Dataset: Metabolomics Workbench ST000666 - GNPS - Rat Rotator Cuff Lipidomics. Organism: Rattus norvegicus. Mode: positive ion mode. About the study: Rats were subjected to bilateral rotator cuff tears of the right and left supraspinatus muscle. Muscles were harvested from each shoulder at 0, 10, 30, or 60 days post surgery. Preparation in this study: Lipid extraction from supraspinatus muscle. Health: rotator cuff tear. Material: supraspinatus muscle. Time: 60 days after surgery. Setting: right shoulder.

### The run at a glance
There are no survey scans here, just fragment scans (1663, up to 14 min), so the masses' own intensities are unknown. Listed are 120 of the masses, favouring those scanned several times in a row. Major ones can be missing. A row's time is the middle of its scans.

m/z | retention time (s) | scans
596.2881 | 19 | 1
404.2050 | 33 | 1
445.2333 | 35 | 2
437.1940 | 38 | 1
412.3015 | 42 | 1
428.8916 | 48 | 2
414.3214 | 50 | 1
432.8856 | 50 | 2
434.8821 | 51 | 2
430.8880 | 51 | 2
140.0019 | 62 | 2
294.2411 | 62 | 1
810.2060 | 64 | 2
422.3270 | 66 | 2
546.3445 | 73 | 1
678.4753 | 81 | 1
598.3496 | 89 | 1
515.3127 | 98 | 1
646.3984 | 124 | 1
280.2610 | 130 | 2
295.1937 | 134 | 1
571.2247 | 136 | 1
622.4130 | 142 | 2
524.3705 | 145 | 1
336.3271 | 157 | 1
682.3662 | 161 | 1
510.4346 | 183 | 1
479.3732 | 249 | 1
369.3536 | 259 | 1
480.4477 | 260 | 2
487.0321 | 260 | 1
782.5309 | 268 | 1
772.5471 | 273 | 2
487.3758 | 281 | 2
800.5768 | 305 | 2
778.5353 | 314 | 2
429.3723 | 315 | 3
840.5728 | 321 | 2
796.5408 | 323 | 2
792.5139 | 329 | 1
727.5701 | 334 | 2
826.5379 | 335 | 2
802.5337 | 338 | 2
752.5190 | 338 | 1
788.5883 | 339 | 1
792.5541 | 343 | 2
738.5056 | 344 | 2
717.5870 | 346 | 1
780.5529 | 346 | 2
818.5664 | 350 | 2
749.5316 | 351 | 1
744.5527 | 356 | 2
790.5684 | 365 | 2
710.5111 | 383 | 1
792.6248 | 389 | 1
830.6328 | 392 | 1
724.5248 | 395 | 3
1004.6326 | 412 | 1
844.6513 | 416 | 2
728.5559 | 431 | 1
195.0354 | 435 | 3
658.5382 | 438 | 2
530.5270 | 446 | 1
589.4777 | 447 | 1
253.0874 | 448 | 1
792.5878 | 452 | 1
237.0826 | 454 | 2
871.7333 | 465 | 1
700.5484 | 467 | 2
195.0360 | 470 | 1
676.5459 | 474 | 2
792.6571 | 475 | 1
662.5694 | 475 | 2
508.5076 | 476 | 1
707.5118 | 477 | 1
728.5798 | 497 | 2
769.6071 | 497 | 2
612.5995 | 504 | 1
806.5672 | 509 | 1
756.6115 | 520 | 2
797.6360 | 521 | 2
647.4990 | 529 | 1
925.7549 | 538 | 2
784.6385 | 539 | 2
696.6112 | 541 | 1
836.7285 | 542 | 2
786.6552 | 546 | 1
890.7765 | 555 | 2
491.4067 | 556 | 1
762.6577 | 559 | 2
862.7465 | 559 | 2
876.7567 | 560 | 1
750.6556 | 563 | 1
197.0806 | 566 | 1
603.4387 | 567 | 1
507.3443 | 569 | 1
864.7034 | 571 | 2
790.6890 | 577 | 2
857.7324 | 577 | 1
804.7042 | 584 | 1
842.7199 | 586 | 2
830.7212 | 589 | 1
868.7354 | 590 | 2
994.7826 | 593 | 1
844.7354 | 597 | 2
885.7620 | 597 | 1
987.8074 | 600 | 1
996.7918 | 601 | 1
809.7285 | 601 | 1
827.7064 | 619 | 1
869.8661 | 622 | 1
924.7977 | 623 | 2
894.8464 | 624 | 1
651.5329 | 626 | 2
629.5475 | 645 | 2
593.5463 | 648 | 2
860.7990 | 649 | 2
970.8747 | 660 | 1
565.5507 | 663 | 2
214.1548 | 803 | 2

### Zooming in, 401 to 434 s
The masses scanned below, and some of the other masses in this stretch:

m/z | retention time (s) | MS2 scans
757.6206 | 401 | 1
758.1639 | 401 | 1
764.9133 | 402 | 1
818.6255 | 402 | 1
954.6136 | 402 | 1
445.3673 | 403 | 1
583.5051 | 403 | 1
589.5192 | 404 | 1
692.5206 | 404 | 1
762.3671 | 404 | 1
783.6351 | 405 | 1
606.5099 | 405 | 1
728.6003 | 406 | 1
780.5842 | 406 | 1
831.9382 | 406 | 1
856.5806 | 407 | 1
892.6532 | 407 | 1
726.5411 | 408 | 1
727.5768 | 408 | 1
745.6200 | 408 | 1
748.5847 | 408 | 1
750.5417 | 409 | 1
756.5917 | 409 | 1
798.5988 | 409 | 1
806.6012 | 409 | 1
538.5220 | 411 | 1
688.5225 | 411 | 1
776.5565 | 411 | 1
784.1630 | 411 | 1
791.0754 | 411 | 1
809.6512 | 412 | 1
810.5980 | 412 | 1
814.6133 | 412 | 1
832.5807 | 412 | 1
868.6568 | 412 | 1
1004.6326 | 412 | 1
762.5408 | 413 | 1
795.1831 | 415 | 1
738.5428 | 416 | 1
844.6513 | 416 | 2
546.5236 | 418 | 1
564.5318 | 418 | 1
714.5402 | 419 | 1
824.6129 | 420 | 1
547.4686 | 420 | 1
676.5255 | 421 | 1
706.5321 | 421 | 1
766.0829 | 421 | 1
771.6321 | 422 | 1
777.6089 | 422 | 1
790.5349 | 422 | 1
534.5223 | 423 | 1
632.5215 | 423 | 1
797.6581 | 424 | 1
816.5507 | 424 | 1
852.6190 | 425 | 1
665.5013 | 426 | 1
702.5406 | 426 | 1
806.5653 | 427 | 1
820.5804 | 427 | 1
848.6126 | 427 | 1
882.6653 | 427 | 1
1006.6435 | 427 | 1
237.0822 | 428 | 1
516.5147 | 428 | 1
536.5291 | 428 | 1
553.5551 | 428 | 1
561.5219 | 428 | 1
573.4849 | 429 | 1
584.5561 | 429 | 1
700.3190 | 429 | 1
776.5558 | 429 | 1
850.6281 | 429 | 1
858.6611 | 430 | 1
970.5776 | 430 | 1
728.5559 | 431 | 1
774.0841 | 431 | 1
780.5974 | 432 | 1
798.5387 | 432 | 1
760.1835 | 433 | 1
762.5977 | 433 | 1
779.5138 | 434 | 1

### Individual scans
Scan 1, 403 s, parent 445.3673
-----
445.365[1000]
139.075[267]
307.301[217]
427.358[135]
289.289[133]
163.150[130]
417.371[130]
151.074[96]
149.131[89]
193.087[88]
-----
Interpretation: Tentative composition C29H49O3+. This scan alone may not settle the call.
Peak assignments: 445.365: C29H49O3+ precursor | 427.358: C29H47O2+ | 417.371: C28H49O2+ | 289.289: C21H37+ | 151.074: C9H11O2+ | 149.131: C11H17+ | 139.075: C8H11O2+

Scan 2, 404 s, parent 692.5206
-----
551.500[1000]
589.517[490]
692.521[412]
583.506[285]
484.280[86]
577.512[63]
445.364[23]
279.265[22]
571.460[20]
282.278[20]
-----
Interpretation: phosphatidylethanolamine; PE 32:0; C37H74NO8P; [M+H]+.
Peak assignments: 692.521: C37H75NO8P+ precursor | 551.500: C35H67O4+

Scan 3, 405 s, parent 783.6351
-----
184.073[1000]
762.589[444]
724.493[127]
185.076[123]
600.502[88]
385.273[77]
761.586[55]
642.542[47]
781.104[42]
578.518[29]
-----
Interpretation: SM 40:3;O2, C45H87N2O6P, [M+H]+; sphingomyelin by its class-specific fragments.
Peak assignments: 385.273: C25H37O3+ | 184.073: C5H15NO4P+

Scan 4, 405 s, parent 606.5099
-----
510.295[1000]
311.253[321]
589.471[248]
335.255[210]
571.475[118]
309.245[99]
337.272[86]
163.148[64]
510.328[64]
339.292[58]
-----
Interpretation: Tentative composition C37H68NO5+. This scan alone may not settle the call. Much of the strong signal is not assigned to this ion.

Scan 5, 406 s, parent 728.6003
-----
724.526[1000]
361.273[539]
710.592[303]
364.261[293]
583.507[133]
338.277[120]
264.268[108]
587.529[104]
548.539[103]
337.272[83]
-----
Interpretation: Tentative composition C42H82NO8+. Likely class: Sphingolipids.
Peak assignments: 710.592: C42H80NO7+ | 583.507: C39H67O3+ | 548.539: C36H70NO2+ | 364.261: C22H36O4+• | 361.273: C23H37O3+ | 337.272: C21H37O3+ | 264.268: C18H34N+

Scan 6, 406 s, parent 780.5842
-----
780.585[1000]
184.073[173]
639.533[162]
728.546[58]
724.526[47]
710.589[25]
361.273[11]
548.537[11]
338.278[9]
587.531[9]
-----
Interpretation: Tentative composition C45H83NO7P+. This scan alone may not settle the call.
Peak assignments: 780.585: C45H83NO7P+ precursor | 728.546: C45H77O5P+• | 724.526: C41H75NO7P+ | 548.537: C36H70NO2+ | 361.273: C23H37O3+ | 184.073: C5H15NO4P+

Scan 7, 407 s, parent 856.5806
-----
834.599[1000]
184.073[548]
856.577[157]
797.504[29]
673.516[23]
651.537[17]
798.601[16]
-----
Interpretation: Tentative composition C48H84NNaO8P+. This scan alone may not settle the call. Much of the strong signal is not assigned to this ion.

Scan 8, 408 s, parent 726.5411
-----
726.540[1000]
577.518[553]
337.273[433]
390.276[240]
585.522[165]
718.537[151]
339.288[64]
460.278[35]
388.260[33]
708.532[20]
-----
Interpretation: The ion is C41H77NO7P+. Likely class: Glycerophospholipids.
Peak assignments: 726.540: C41H77NO7P+ precursor | 585.522: C39H69O3+ | 577.518: C37H69O4+ | 390.276: C20H41NO4P+ | 388.260: C20H39NO4P+ | 339.288: C21H39O3+ | 337.273: C21H37O3+

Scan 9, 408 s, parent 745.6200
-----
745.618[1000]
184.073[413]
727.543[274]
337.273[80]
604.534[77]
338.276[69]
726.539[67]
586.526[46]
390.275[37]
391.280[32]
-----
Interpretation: Fragments are those of a sphingomyelin. Mass fits SM 37:1;O2, C42H85N2O6P, as [M+H]+.
Peak assignments: 745.618: C42H86N2O6P+ precursor | 390.275: C20H41NO4P+ | 337.273: C21H37O3+ | 184.073: C5H15NO4P+

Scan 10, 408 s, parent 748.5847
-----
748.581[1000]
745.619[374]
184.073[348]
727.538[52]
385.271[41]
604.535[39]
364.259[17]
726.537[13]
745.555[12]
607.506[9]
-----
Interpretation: PC 33:0, C41H82NO8P, [M+H]+; phosphatidylcholine by its class-specific fragments.
Peak assignments: 748.581: C41H83NO8P+ precursor | 385.271: C18H42O6P+ | 184.073: C5H15NO4P+

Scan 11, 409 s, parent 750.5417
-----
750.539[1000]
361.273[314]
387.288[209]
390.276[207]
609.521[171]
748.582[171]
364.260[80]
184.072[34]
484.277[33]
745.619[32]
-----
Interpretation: The ion is C43H77NO7P+. Likely class: Glycerophospholipids.
Peak assignments: 750.539: C43H77NO7P+ precursor | 390.276: C20H41NO4P+ | 387.288: C25H39O3+ | 364.260: C18H39NO4P+ | 361.273: C23H37O3+ | 184.072: C5H15NO4P+

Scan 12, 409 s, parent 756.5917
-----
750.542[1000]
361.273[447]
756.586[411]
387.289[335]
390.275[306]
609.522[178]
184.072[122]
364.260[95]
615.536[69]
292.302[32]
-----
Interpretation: Tentative composition C43H83NO7P+.
Peak assignments: 756.586: C43H83NO7P+ precursor | 615.536: C40H71O4+ | 390.275: C20H41NO4P+ | 387.289: C25H39O3+ | 364.260: C18H39NO4P+ | 361.273: C23H37O3+ | 184.072: C5H15NO4P+

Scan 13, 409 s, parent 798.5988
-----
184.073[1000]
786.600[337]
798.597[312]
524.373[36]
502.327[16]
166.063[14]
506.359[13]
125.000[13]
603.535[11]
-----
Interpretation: The ion is C45H85NO8P+. Likely class: Glycerophospholipids.
Peak assignments: 798.597: C45H85NO8P+ precursor | 184.073: C5H15NO4P+

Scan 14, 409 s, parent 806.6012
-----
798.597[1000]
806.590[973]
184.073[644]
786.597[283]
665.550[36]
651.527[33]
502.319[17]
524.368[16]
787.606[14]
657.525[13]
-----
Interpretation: Tentative composition C47H85NO7P+.

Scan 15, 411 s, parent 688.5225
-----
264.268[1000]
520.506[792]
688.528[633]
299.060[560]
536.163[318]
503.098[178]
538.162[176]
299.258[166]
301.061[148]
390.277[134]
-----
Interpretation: C38H75NO7P+; most likely C38H74NO7P as [M+H]+. No structure assigned. Likely class: Glycerophospholipids. This scan alone may not settle the call.
Peak assignments: 688.528: C38H75NO7P+ precursor | 520.506: C34H66NO2+ | 390.277: C20H41NO4P+ | 299.258: C18H35O3+ | 264.268: C18H34N+

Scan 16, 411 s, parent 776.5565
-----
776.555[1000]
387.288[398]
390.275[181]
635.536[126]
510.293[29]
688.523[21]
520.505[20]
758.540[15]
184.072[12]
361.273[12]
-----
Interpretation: C45H79NO7P+; most likely C45H78NO7P as [M+H]+. No structure assigned. Likely class: Glycerophospholipids.
Peak assignments: 776.555: C45H79NO7P+ precursor | 390.275: C20H41NO4P+ | 387.288: C25H39O3+

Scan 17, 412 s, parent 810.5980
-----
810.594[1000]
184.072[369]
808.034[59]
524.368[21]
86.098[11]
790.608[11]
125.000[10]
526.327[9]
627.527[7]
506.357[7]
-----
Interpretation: [M+H]+ of PC 38:4, C46H84NO8P (rule-based lipid annotation).
Peak assignments: 810.594: C46H85NO8P+ precursor | 524.368: C26H55NO7P+

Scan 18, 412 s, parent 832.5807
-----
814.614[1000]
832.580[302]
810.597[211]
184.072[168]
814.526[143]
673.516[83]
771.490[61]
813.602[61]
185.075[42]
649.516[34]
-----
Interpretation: Elutes with scan 17, and the two masses fit one molecule, C46H84NO8P, as [M+H]+ there and [M+Na]+ here. The ion is then C46H84NNaO8P+.

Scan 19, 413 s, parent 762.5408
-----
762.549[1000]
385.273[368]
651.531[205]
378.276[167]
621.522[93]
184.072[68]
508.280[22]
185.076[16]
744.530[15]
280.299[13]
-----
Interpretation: Formula only (level 4): ion C44H77NO7P+; adduct uncertain.
Peak assignments: 762.549: C44H77NO7P+ precursor | 744.530: C44H75NO6P+ | 651.531: C43H71O4+ | 508.280: C27H43NO6P+ | 378.276: C19H41NO4P+ | 184.072: C5H15NO4P+

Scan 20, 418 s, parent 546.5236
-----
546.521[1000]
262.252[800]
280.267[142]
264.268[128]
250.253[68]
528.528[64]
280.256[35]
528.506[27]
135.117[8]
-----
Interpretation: A weak lead: Cer 36:2;O2, C36H69NO3, [M+H-H2O]+. This scan alone may not settle the call.
Peak assignments: 546.521: C36H68NO2+ precursor | 264.268: C18H34N+ | 262.252: C18H32N+ | 250.253: C17H32N+

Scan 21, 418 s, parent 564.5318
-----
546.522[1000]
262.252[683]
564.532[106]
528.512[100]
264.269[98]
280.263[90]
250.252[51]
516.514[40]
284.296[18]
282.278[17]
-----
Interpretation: A weak lead: Cer 36:2;O2, C36H69NO3, [M+H]+.
Peak assignments: 564.532: C36H70NO3+ precursor | 546.522: C36H68NO2+ | 528.512: C36H66NO+ | 280.263: C18H34NO+ | 264.269: C18H34N+ | 262.252: C18H32N+ | 250.252: C17H32N+

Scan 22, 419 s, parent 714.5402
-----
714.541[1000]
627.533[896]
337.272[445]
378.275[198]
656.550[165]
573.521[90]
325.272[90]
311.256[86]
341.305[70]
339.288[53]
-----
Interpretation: C40H77NO7P+; most likely C40H76NO7P as [M+H]+. No structure assigned. Likely class: Glycerophospholipids.
Peak assignments: 714.541: C40H77NO7P+ precursor | 573.521: C38H69O3+ | 378.275: C19H41NO4P+ | 341.305: C21H41O3+ | 339.288: C21H39O3+ | 337.272: C21H37O3+ | 325.272: C20H37O3+

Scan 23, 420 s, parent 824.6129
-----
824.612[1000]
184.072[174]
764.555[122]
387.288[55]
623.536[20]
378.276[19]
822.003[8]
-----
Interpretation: Tentative composition C47H87NO8P+. Likely class: Glycerophospholipids.
Peak assignments: 824.612: C47H87NO8P+ precursor | 764.555: C44H79NO7P+ | 387.288: C25H39O3+ | 378.276: C19H41NO4P+ | 184.072: C5H15NO4P+

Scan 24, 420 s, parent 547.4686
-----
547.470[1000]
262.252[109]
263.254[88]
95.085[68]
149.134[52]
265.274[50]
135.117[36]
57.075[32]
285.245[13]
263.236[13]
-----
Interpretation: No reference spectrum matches. No confident formula. Fragments with one fitting formula: 135.117 C10H15+, 95.085 C7H11+.

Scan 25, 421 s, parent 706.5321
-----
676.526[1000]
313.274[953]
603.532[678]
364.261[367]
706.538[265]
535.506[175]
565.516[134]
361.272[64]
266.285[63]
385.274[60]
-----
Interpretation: Tentative composition C38H77NO8P+. Likely class: Glycerophospholipids.
Peak assignments: 706.538: C38H77NO8P+ precursor | 676.526: C37H75NO7P+ | 565.516: C36H69O4+ | 535.506: C35H67O3+ | 385.274: C25H37O3+ | 361.272: C23H37O3+ | 313.274: C19H37O3+ | 266.285: C18H36N+

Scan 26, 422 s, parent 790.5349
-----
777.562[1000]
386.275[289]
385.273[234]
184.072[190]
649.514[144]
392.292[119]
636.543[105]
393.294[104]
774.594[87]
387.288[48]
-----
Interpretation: Tentative composition C45H77NO8P+.

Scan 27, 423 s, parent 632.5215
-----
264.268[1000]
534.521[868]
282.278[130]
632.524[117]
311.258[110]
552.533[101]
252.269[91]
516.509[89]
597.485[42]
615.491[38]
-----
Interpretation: Tentative composition C39H70NO5+. Likely class: Glycerolipids. This scan alone may not settle the call.
Peak assignments: 632.524: C39H70NO5+ precursor | 597.485: C39H65O4+ | 534.521: C35H68NO2+ | 311.258: C19H35O3+ | 282.278: C18H36NO+ | 264.268: C18H34N+ | 252.269: C17H34N+

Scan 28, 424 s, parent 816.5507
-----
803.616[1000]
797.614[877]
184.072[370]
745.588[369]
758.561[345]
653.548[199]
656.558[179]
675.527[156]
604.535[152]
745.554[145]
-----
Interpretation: Tentative composition C45H80NNaO8P+. This scan alone may not settle the call.

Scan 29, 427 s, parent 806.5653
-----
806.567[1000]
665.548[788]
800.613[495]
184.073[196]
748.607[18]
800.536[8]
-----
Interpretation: Tentative composition C46H81NO8P+.

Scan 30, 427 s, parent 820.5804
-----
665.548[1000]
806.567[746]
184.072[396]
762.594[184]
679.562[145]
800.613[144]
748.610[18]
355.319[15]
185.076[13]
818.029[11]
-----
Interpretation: Tentative composition C47H83NO8P+. Likely class: Glycerophospholipids.
Peak assignments: 806.567: C46H81NO8P+ | 762.594: C46H83O6P+• | 184.072: C5H15NO4P+

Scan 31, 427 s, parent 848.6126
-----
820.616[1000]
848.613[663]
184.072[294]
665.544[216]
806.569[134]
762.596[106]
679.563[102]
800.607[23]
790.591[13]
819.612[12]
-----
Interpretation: C49H87NO8P+; most likely C49H86NO8P as [M+H]+. No structure assigned.
Peak assignments: 848.613: C49H87NO8P+ precursor | 820.616: C48H87NO7P+ | 806.569: C46H81NO8P+ | 184.072: C5H15NO4P+

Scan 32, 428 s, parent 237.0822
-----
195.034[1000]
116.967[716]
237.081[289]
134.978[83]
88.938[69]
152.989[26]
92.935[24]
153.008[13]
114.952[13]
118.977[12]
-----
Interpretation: Likely inorganic or metal-containing ion.

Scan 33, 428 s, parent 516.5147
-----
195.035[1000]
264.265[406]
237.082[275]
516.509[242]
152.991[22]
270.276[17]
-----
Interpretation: Tentative composition C35H66NO+. This scan alone may not settle the call. Much of the strong signal is not assigned to this ion.

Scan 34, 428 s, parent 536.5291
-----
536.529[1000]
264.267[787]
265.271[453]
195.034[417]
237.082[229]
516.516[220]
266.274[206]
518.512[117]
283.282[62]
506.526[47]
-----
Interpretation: Tentative composition C35H68NO2+. What was isolated is the M+2 isotope of that ion.

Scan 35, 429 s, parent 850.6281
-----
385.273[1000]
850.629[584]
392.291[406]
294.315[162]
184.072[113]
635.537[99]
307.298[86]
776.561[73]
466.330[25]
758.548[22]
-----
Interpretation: Tentative composition C49H89NO8P+.
Peak assignments: 850.629: C49H89NO8P+ precursor | 776.561: C45H79NO7P+ | 392.291: C20H43NO4P+ | 307.298: C21H39O+ | 294.315: C20H40N+ | 184.072: C5H15NO4P+

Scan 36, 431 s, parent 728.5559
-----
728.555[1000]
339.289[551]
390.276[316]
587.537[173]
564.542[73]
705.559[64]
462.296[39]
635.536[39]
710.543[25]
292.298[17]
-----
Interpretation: A weak lead: PE O-36:3, C41H78NO7P, [M+H]+.
Peak assignments: 728.555: C41H79NO7P+ precursor | 635.536: C36H76O6P+ | 587.537: C39H71O3+ | 462.296: C23H45NO6P+ | 390.276: C20H41NO4P+ | 339.289: C21H39O3+

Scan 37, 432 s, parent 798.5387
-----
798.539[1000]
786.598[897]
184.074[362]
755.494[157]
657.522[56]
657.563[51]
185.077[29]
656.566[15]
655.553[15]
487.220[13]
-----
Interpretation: Tentative composition C47H77NO7P+. This scan alone may not settle the call.

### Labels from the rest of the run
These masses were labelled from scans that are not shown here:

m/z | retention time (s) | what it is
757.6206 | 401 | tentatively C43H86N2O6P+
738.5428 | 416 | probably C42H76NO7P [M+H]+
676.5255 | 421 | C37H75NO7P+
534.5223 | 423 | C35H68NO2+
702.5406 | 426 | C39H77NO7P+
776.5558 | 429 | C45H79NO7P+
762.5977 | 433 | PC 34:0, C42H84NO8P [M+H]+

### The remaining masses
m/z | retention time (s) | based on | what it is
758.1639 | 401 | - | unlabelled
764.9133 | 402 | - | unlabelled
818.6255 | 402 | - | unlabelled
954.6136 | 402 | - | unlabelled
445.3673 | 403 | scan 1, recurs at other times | tentatively C29H49O3+ (perhaps background, or a peak's tail)
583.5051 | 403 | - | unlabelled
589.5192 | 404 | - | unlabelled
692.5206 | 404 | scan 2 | PE 32:0, C37H74NO8P [M+H]+
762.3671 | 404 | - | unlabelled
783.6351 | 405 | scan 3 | SM 40:3;O2, C45H87N2O6P [M+H]+
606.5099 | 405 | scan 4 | tentatively C37H68NO5+ (the spectrum may be mixed)
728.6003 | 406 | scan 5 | tentatively C42H82NO8+
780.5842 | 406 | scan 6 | tentatively C45H83NO7P+
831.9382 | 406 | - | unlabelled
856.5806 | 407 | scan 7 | tentatively C48H84NNaO8P+ (the spectrum may be mixed)
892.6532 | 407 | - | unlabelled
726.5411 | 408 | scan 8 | C41H77NO7P+
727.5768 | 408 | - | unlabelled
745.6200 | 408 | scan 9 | SM 37:1;O2, C42H85N2O6P [M+H]+
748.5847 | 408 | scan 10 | PC 33:0, C41H82NO8P [M+H]+
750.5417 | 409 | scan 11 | C43H77NO7P+
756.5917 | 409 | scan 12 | tentatively C43H83NO7P+
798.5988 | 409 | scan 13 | C45H85NO8P+
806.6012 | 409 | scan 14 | tentatively C47H85NO7P+
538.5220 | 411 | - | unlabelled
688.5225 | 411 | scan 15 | probably C38H74NO7P [M+H]+
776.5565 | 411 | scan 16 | probably C45H78NO7P [M+H]+
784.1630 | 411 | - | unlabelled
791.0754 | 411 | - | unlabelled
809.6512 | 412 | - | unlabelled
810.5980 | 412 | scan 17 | PC 38:4, C46H84NO8P [M+H]+
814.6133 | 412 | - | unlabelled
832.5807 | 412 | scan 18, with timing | probably [M+Na]+ of the molecule that gives 810.5980 (PC 38:4)
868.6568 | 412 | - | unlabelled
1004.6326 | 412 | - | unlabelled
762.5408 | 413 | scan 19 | C44H77NO7P+
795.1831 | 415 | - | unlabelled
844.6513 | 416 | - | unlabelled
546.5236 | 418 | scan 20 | tentatively Cer 36:2;O2, C36H69NO3 [M+H-H2O]+
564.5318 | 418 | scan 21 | tentatively Cer 36:2;O2, C36H69NO3 [M+H]+
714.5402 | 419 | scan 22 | probably C40H76NO7P [M+H]+
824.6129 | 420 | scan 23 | tentatively C47H87NO8P+
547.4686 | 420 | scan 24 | unlabelled
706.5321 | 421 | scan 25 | tentatively C38H77NO8P+
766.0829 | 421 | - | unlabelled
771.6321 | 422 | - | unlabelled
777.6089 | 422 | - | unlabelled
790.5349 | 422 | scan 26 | tentatively C45H77NO8P+
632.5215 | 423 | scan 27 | tentatively C39H70NO5+
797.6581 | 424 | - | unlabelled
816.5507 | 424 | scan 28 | tentatively C45H80NNaO8P+
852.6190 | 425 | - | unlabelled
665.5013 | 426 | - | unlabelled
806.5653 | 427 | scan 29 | tentatively C46H81NO8P+
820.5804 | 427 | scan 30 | tentatively C47H83NO8P+
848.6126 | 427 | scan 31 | probably C49H86NO8P [M+H]+
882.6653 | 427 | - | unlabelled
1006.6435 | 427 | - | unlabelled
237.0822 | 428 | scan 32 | probably an inorganic or metal-containing ion
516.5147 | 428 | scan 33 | tentatively C35H66NO+ (the spectrum may be mixed)
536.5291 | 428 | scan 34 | perhaps an isotope peak of C35H68NO2+
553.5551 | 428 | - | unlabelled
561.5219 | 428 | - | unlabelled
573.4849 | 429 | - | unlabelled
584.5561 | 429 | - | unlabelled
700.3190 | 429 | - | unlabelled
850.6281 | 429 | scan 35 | tentatively C49H89NO8P+
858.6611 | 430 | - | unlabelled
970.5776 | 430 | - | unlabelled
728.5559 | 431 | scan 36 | tentatively PE O-36:3, C41H78NO7P [M+H]+
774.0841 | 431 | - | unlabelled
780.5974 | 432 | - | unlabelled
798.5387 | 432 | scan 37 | tentatively C47H77NO7P+
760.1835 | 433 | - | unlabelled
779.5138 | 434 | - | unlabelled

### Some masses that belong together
- At 412 s, 2 masses probably come from one molecule, PC 38:4 (C46H84NO8P): 810.5980 [M+H]+ and 832.5807 [M+Na]+.